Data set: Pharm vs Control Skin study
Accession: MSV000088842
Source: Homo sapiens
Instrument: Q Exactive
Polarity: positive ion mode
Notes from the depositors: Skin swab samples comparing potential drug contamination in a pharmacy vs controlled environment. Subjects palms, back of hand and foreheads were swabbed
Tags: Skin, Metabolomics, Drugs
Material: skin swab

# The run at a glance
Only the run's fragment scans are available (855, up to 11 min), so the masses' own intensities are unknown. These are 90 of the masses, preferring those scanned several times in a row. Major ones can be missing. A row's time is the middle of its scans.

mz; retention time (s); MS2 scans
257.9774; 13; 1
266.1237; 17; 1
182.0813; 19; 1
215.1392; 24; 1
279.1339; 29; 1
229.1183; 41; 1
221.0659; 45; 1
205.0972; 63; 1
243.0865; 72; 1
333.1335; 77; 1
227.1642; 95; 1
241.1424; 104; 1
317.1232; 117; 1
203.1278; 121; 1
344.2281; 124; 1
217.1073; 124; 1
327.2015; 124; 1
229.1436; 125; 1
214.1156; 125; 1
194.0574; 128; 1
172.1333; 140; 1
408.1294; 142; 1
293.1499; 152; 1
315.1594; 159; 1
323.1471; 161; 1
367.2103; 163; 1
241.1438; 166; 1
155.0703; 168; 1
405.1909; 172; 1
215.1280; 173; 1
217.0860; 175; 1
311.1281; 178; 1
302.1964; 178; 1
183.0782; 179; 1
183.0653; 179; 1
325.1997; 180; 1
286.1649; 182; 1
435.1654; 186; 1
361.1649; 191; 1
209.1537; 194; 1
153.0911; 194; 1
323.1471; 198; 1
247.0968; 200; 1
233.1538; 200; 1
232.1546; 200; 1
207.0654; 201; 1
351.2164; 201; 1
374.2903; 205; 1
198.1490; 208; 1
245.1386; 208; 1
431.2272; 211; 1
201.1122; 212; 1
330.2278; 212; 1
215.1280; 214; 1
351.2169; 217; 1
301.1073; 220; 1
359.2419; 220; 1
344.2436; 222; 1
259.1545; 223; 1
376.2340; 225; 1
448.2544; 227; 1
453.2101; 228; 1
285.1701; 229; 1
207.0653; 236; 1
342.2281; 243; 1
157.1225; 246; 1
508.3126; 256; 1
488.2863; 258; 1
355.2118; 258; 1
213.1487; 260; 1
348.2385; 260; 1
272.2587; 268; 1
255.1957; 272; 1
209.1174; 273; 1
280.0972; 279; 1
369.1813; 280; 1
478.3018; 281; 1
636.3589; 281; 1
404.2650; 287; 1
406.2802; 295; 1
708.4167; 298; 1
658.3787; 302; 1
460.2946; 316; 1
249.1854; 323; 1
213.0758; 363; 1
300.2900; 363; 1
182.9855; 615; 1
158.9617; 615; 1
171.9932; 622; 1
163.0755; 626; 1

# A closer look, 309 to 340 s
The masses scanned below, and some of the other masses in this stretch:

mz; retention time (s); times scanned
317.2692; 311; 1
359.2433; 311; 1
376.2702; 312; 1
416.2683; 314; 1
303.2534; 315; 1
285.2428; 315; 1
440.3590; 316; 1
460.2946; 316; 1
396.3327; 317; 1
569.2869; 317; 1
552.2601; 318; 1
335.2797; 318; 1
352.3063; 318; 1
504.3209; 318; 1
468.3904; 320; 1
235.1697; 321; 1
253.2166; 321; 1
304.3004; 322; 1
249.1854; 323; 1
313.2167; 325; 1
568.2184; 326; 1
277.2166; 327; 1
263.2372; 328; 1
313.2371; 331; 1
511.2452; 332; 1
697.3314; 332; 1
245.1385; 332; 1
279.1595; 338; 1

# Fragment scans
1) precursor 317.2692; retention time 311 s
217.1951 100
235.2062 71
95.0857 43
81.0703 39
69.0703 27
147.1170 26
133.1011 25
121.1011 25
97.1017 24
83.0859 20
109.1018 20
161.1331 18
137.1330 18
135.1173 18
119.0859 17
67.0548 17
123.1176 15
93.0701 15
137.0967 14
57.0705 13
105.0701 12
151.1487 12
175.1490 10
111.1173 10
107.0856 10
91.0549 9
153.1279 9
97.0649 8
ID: Likely formula C18H36O4 ([M+H]+, ion C18H37O4+). Class: Fatty Acyls.
Peak assignments: 235.2062 C16H27O+; 217.1951 C16H25+; 161.1331 C12H17+; 153.1279 C10H17O+; 151.1487 C11H19+; 147.1170 C11H15+; 137.1330 C10H17+; 137.0967 C9H13O+; 135.1173 C10H15+; 133.1011 C10H13+; 123.1176 C9H15+; 121.1011 C9H13+; 119.0859 C9H11+; 111.1173 C8H15+; 109.1018 C8H13+; 107.0856 C8H11+; 105.0701 C8H9+; 97.1017 C7H13+; 97.0649 C6H9O+; 95.0857 C7H11+; 93.0701 C7H9+; 91.0549 C7H7+; 83.0859 C6H11+; 81.0703 C6H9+; 69.0703 C5H9+; 67.0548 C5H7+; 57.0705 C4H9+

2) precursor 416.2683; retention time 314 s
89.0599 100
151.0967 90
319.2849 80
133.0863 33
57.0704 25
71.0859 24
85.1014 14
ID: [M+NH4]+ of C18H38O7S; a weak lead is 2-[2-(2-dodecoxyethoxy)ethoxy]ethyl hydrogen sulfate, CCCCCCCCCCCCOCCOCCOCCOS(=O)(=O)O or something close to it. Class: Organic sulfuric acids and derivatives.
Peak assignments: 319.2849 C18H39O4+ (H3NO3S lost); 151.0967 C6H15O4+; 133.0863 C6H13O3+; 89.0599 C4H9O2+; 85.1014 C6H13+; 71.0859 C5H11+; 57.0704 C4H9+

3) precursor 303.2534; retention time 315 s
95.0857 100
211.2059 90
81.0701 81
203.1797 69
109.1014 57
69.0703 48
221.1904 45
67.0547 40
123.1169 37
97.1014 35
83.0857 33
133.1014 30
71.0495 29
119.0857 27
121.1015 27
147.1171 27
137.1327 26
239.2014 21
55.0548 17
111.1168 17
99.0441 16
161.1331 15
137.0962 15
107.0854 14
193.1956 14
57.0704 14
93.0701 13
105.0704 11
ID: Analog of FA 18:1;O2; mass difference -12.0000, -C. Ion C17H35O4+, neutral C17H34O4. The link is tentative.
Peak assignments: 161.1331 C12H17+; 147.1171 C11H15+; 137.1327 C10H17+; 133.1014 C10H13+; 123.1169 C9H15+; 121.1015 C9H13+; 119.0857 C9H11+; 111.1168 C8H15+; 109.1014 C8H13+; 107.0854 C8H11+; 105.0704 C8H9+; 97.1014 C7H13+; 95.0857 C7H11+; 93.0701 C7H9+; 83.0857 C6H11+; 81.0701 C6H9+; 71.0495 C4H7O+; 69.0703 C5H9+; 67.0547 C5H7+; 57.0704 C4H9+; 55.0548 C4H7+

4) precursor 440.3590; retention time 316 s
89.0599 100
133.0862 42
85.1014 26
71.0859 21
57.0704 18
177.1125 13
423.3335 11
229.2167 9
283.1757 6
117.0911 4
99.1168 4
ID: [M+NH4]+ of C22H46O7; a weak lead is CCCCCCCCCCOCCOCCOCCOCCOCCOCCO or something close to it. Class: Organooxygen compounds.
Peak assignments: 283.1757 C12H27O7+; 229.2167 C14H29O2+; 177.1125 C8H17O4+; 133.0862 C6H13O3+; 117.0911 C6H13O2+; 99.1168 C7H15+; 89.0599 C4H9O2+; 85.1014 C6H13+; 71.0859 C5H11+; 57.0704 C4H9+

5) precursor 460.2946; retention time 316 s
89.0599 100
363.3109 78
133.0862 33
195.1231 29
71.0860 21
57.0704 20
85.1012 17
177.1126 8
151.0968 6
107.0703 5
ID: Likely CCCCCCCCCCCCOCCOCCOCCOCCOS(=O)(=O)O or a close isomer (C20H42O8S, [M+NH4]+). Class: Organic sulfuric acids and derivatives.
Peak assignments: 363.3109 C20H43O5+ (H3NO3S lost); 195.1231 C8H19O5+; 177.1126 C8H17O4+; 151.0968 C6H15O4+; 133.0862 C6H13O3+; 107.0703 C4H11O3+; 89.0599 C4H9O2+; 85.1012 C6H13+; 71.0860 C5H11+; 57.0704 C4H9+

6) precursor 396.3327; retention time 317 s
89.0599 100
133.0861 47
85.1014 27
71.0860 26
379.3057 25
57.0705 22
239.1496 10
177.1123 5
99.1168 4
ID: [M+NH4]+ of C20H42O6; a weak lead is 2-[2-[2-[2-(2-decoxyethoxy)ethoxy]ethoxy]ethoxy]ethanol, CCCCCCCCCCOCCOCCOCCOCCOCCO or something close to it. Class: Organooxygen compounds.
Peak assignments: 379.3057 C20H43O6+ (NH3 lost); 239.1496 C10H23O6+; 177.1123 C8H17O4+; 133.0861 C6H13O3+; 99.1168 C7H15+; 89.0599 C4H9O2+; 85.1014 C6H13+; 71.0860 C5H11+; 57.0705 C4H9+

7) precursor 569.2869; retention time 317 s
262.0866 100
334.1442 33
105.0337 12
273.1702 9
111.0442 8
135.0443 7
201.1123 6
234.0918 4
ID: Small ions: 111.0442 C6H7O2+. Ranked ion formulas (unconfirmed): C31H41N2O8+ 0.21. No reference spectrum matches.

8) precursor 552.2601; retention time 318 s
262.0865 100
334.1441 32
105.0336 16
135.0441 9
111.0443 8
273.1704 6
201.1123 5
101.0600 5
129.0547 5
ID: Ranked ion formulas (unconfirmed): C31H38NO8+ 0.76. If right, neutral C31H37NO8, [M+H]+. If C31H38NO8+: fragment formulas: 334.1441 C21H20NO3+, 273.1704 C14H25O5+, 262.0865 C17H12NO2+, 201.1123 C10H17O4+, 135.0441 C8H7O2+, 129.0547 C6H9O3+, 111.0443 C6H7O2+, 105.0336 C7H5O+, 101.0600 C5H9O2+. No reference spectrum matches.

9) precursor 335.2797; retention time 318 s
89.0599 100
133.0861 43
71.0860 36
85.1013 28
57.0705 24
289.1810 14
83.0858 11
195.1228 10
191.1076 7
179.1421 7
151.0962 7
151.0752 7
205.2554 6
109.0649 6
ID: The ion is C18H39O5+. Class: Organooxygen compounds.
Peak assignments: 195.1228 C8H19O5+; 151.0962 C6H15O4+; 109.0649 C7H9O+; 85.1013 C6H13+; 83.0858 C6H11+; 71.0860 C5H11+; 57.0705 C4H9+

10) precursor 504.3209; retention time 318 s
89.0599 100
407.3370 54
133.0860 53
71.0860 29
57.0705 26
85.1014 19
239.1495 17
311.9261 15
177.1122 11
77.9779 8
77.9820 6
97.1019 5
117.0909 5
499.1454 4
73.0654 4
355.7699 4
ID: Likely C12-alkyl-5-ethoxy-sulfate, CCCCCCCCCCCCOCCOCCOCCOCCOCCOS(=O)(=O)O or a close isomer (C22H46O9S, [M+NH4]+). Class: Organic sulfuric acids and derivatives.
Peak assignments: 407.3370 C22H47O6+ (H3NO3S lost); 239.1495 C10H23O6+; 177.1122 C8H17O4+; 133.0860 C6H13O3+; 117.0909 C6H13O2+; 97.1019 C7H13+; 89.0599 C4H9O2+; 85.1014 C6H13+; 73.0654 C4H9O+; 71.0860 C5H11+; 57.0705 C4H9+

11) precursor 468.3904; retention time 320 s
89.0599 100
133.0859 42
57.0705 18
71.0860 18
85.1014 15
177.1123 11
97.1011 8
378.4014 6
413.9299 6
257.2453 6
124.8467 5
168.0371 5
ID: [M+NH4]+ of C24H50O7; a weak lead is Hexaethylene glycol monododecyl ether, CCCCCCCCCCCCOCCOCCOCCOCCOCCOCCO or something close to it. Class: Organooxygen compounds.
Peak assignments: 97.1011 C7H13+; 85.1014 C6H13+; 71.0860 C5H11+; 57.0705 C4H9+

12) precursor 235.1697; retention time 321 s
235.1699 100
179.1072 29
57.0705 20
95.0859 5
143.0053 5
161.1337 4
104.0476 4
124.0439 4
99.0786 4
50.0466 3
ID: Likely formula C15H22O2 ([M+H]+, ion C15H23O2+). A better scan would help confirm this.
Peak assignments: 235.1699 C15H23O2+ precursor; 179.1072 C11H15O2+ (C4H8 lost); 95.0859 C7H11+; 57.0705 C4H9+
Chance of each structure for C15H22O2 [M+H]+: 3,5-Ditert-butyl-4-hydroxybenzaldehyde, CC(C)(C)c1cc(C=O)cc(C(C)(C)C)c1O: 43%; 3,5-Di-tert-butylsalicylaldehyde, CC(C)(C)c1cc(C=O)c(O)c(C(C)(C)C)c1: 5%; something else: 52%

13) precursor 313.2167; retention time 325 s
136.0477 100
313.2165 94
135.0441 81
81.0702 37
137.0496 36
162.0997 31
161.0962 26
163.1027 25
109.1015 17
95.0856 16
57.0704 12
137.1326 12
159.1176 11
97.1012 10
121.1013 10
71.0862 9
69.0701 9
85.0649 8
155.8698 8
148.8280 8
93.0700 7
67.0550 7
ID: Best ion formula, uncertain: C21H29O2+. A better scan would help confirm this.
Peak assignments: 313.2165 C21H29O2+ precursor; 161.0962 C11H13O+; 159.1176 C12H15+; 137.1326 C10H17+; 135.0441 C8H7O2+; 121.1013 C9H13+; 109.1015 C8H13+; 97.1012 C7H13+; 95.0856 C7H11+; 93.0700 C7H9+; 85.0649 C5H9O+; 81.0702 C6H9+; 71.0862 C5H11+; 69.0701 C5H9+; 67.0550 C5H7+; 57.0704 C4H9+
Chance of each structure for C21H28O2 [M+H]+: Avarone, CC1=CCCC2C1(C)CCC(C)C2(C)CC1=CC(=O)C=CC1=O: 8%; CC1(OC(=O)C2CC3C=CC2C3)CC2CC1C1C3CCC(C3)C21: 5%; C=CC(C)(C=Cc1ccc(OC(=O)CC)cc1)CCC=C(C)C: 3%; something else: 84%

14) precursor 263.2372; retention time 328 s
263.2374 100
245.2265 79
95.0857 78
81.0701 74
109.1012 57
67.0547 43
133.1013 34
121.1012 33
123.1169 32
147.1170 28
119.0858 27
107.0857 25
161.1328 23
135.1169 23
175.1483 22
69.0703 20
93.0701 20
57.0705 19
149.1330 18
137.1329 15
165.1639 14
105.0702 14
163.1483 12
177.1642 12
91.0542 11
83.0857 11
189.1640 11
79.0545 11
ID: The ion is C18H31O+. Class: Fatty Acyls.
Peak assignments: 263.2374 C18H31O+ precursor; 245.2265 C18H29+ (H2O lost); 189.1640 C14H21+ (C4H10O lost); 177.1642 C13H21+ (C5H10O lost); 175.1483 C13H19+ (C5H12O lost); 165.1639 C12H21+ (C6H10O lost); 163.1483 C12H19+; 161.1328 C12H17+; 149.1330 C11H17+; 147.1170 C11H15+; 137.1329 C10H17+; 135.1169 C10H15+; 133.1013 C10H13+; 123.1169 C9H15+; 121.1012 C9H13+; 119.0858 C9H11+; 109.1012 C8H13+; 107.0857 C8H11+; 105.0702 C8H9+; 95.0857 C7H11+; 93.0701 C7H9+; 91.0542 C7H7+; 83.0857 C6H11+; 81.0701 C6H9+; 79.0545 C6H7+; 69.0703 C5H9+; 67.0547 C5H7+; 57.0705 C4H9+

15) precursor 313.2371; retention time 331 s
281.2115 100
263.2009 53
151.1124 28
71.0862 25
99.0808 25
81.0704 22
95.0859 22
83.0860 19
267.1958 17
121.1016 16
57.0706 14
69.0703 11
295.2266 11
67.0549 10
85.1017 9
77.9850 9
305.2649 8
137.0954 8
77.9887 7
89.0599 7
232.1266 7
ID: Likely formula C18H32O4 ([M+H]+, ion C18H33O4+).
Peak assignments: 295.2266 C18H31O3+ (H2O lost); 281.2115 C17H29O3+ (CH4O lost); 267.1958 C16H27O3+ (C2H6O lost); 263.2009 C17H27O2+; 151.1124 C10H15O+; 137.0954 C9H13O+; 121.1016 C9H13+; 99.0808 C6H11O+; 95.0859 C7H11+; 85.1017 C6H13+; 83.0860 C6H11+; 81.0704 C6H9+; 71.0862 C5H11+; 69.0703 C5H9+; 67.0549 C5H7+; 57.0706 C4H9+

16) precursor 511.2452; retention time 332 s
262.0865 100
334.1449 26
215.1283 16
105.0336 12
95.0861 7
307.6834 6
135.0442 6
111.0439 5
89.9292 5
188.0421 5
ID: Small ions: 111.0439 C6H7O2+. Ranked ion formulas (unconfirmed): C28H35N2O7+ 0.11. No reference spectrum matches.

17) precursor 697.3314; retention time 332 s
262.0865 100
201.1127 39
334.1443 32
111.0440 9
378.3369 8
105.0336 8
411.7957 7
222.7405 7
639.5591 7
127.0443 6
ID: Small ions: 111.0440 C6H7O2+. Ranked ion formulas (unconfirmed): C35H50N2NaO11+ 0.30. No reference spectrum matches.

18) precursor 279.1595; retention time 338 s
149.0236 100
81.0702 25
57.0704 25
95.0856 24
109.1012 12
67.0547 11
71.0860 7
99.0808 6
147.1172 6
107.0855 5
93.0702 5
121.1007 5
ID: [M+H]+ of C16H22O4; a weak lead is Dibutyl phthalate, CCCCOC(=O)c1ccccc1C(=O)OCCCC or something close to it.
Peak assignments: 149.0236 C8H5O3+; 147.1172 C11H15+; 121.1007 C9H13+; 109.1012 C8H13+; 107.0855 C8H11+; 99.0808 C6H11O+; 95.0856 C7H11+; 93.0702 C7H9+; 81.0702 C6H9+; 71.0860 C5H11+; 67.0547 C5H7+; 57.0704 C4H9+

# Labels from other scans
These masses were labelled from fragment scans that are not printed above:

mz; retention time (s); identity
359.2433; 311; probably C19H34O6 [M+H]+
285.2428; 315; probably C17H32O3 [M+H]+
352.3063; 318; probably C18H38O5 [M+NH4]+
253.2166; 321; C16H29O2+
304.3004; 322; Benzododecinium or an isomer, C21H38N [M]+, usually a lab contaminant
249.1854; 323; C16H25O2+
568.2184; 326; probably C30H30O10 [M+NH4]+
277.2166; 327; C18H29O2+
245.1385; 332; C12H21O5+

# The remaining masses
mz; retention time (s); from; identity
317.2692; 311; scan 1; probably C18H36O4 [M+H]+
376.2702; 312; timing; probably [M+NH4]+ of the molecule that gives 359.2433 (C19H34O6)
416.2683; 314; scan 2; tentatively 2-[2-(2-dodecoxyethoxy)ethoxy]ethyl hydrogen sulfate or an isomer, C18H38O7S [M+NH4]+, usually a lab contaminant
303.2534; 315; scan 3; C17H35O4+
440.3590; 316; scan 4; tentatively CCCCCCCCCCOCCOCCOCCOCCOCCOCCO or an isomer, C22H46O7 [M+NH4]+, usually a lab contaminant
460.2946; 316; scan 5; likely CCCCCCCCCCCCOCCOCCOCCOCCOS(=O)(=O)O or an isomer, C20H42O8S [M+NH4]+, usually a lab contaminant
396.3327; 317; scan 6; tentatively 2-[2-[2-[2-(2-decoxyethoxy)ethoxy]ethoxy]ethoxy]ethanol or an isomer, C20H42O6 [M+NH4]+, usually a lab contaminant
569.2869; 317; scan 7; not assigned
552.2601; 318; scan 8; not assigned
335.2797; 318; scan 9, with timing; probably [M+H]+ of the molecule that gives 352.3063 (C18H38O5)
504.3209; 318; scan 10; likely C12-alkyl-5-ethoxy-sulfate or an isomer, C22H46O9S [M+NH4]+, usually a lab contaminant
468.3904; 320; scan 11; tentatively Hexaethylene glycol monododecyl ether or an isomer, C24H50O7 [M+NH4]+, usually a lab contaminant
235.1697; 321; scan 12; probably C15H22O2 [M+H]+
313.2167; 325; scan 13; tentatively C21H29O2+
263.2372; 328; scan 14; C18H31O+
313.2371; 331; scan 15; probably C18H32O4 [M+H]+
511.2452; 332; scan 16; not assigned
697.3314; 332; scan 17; not assigned
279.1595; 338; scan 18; tentatively Dibutyl phthalate or an isomer, C16H22O4 [M+H]+, usually a lab contaminant

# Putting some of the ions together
- At 311 s, 2 masses probably come from one molecule, C19H34O6: 359.2433 [M+H]+ and 376.2702 [M+NH4]+.
- At 318 s, 2 masses probably come from one molecule, C18H38O5: 352.3063 [M+NH4]+ and 335.2797 [M+H]+.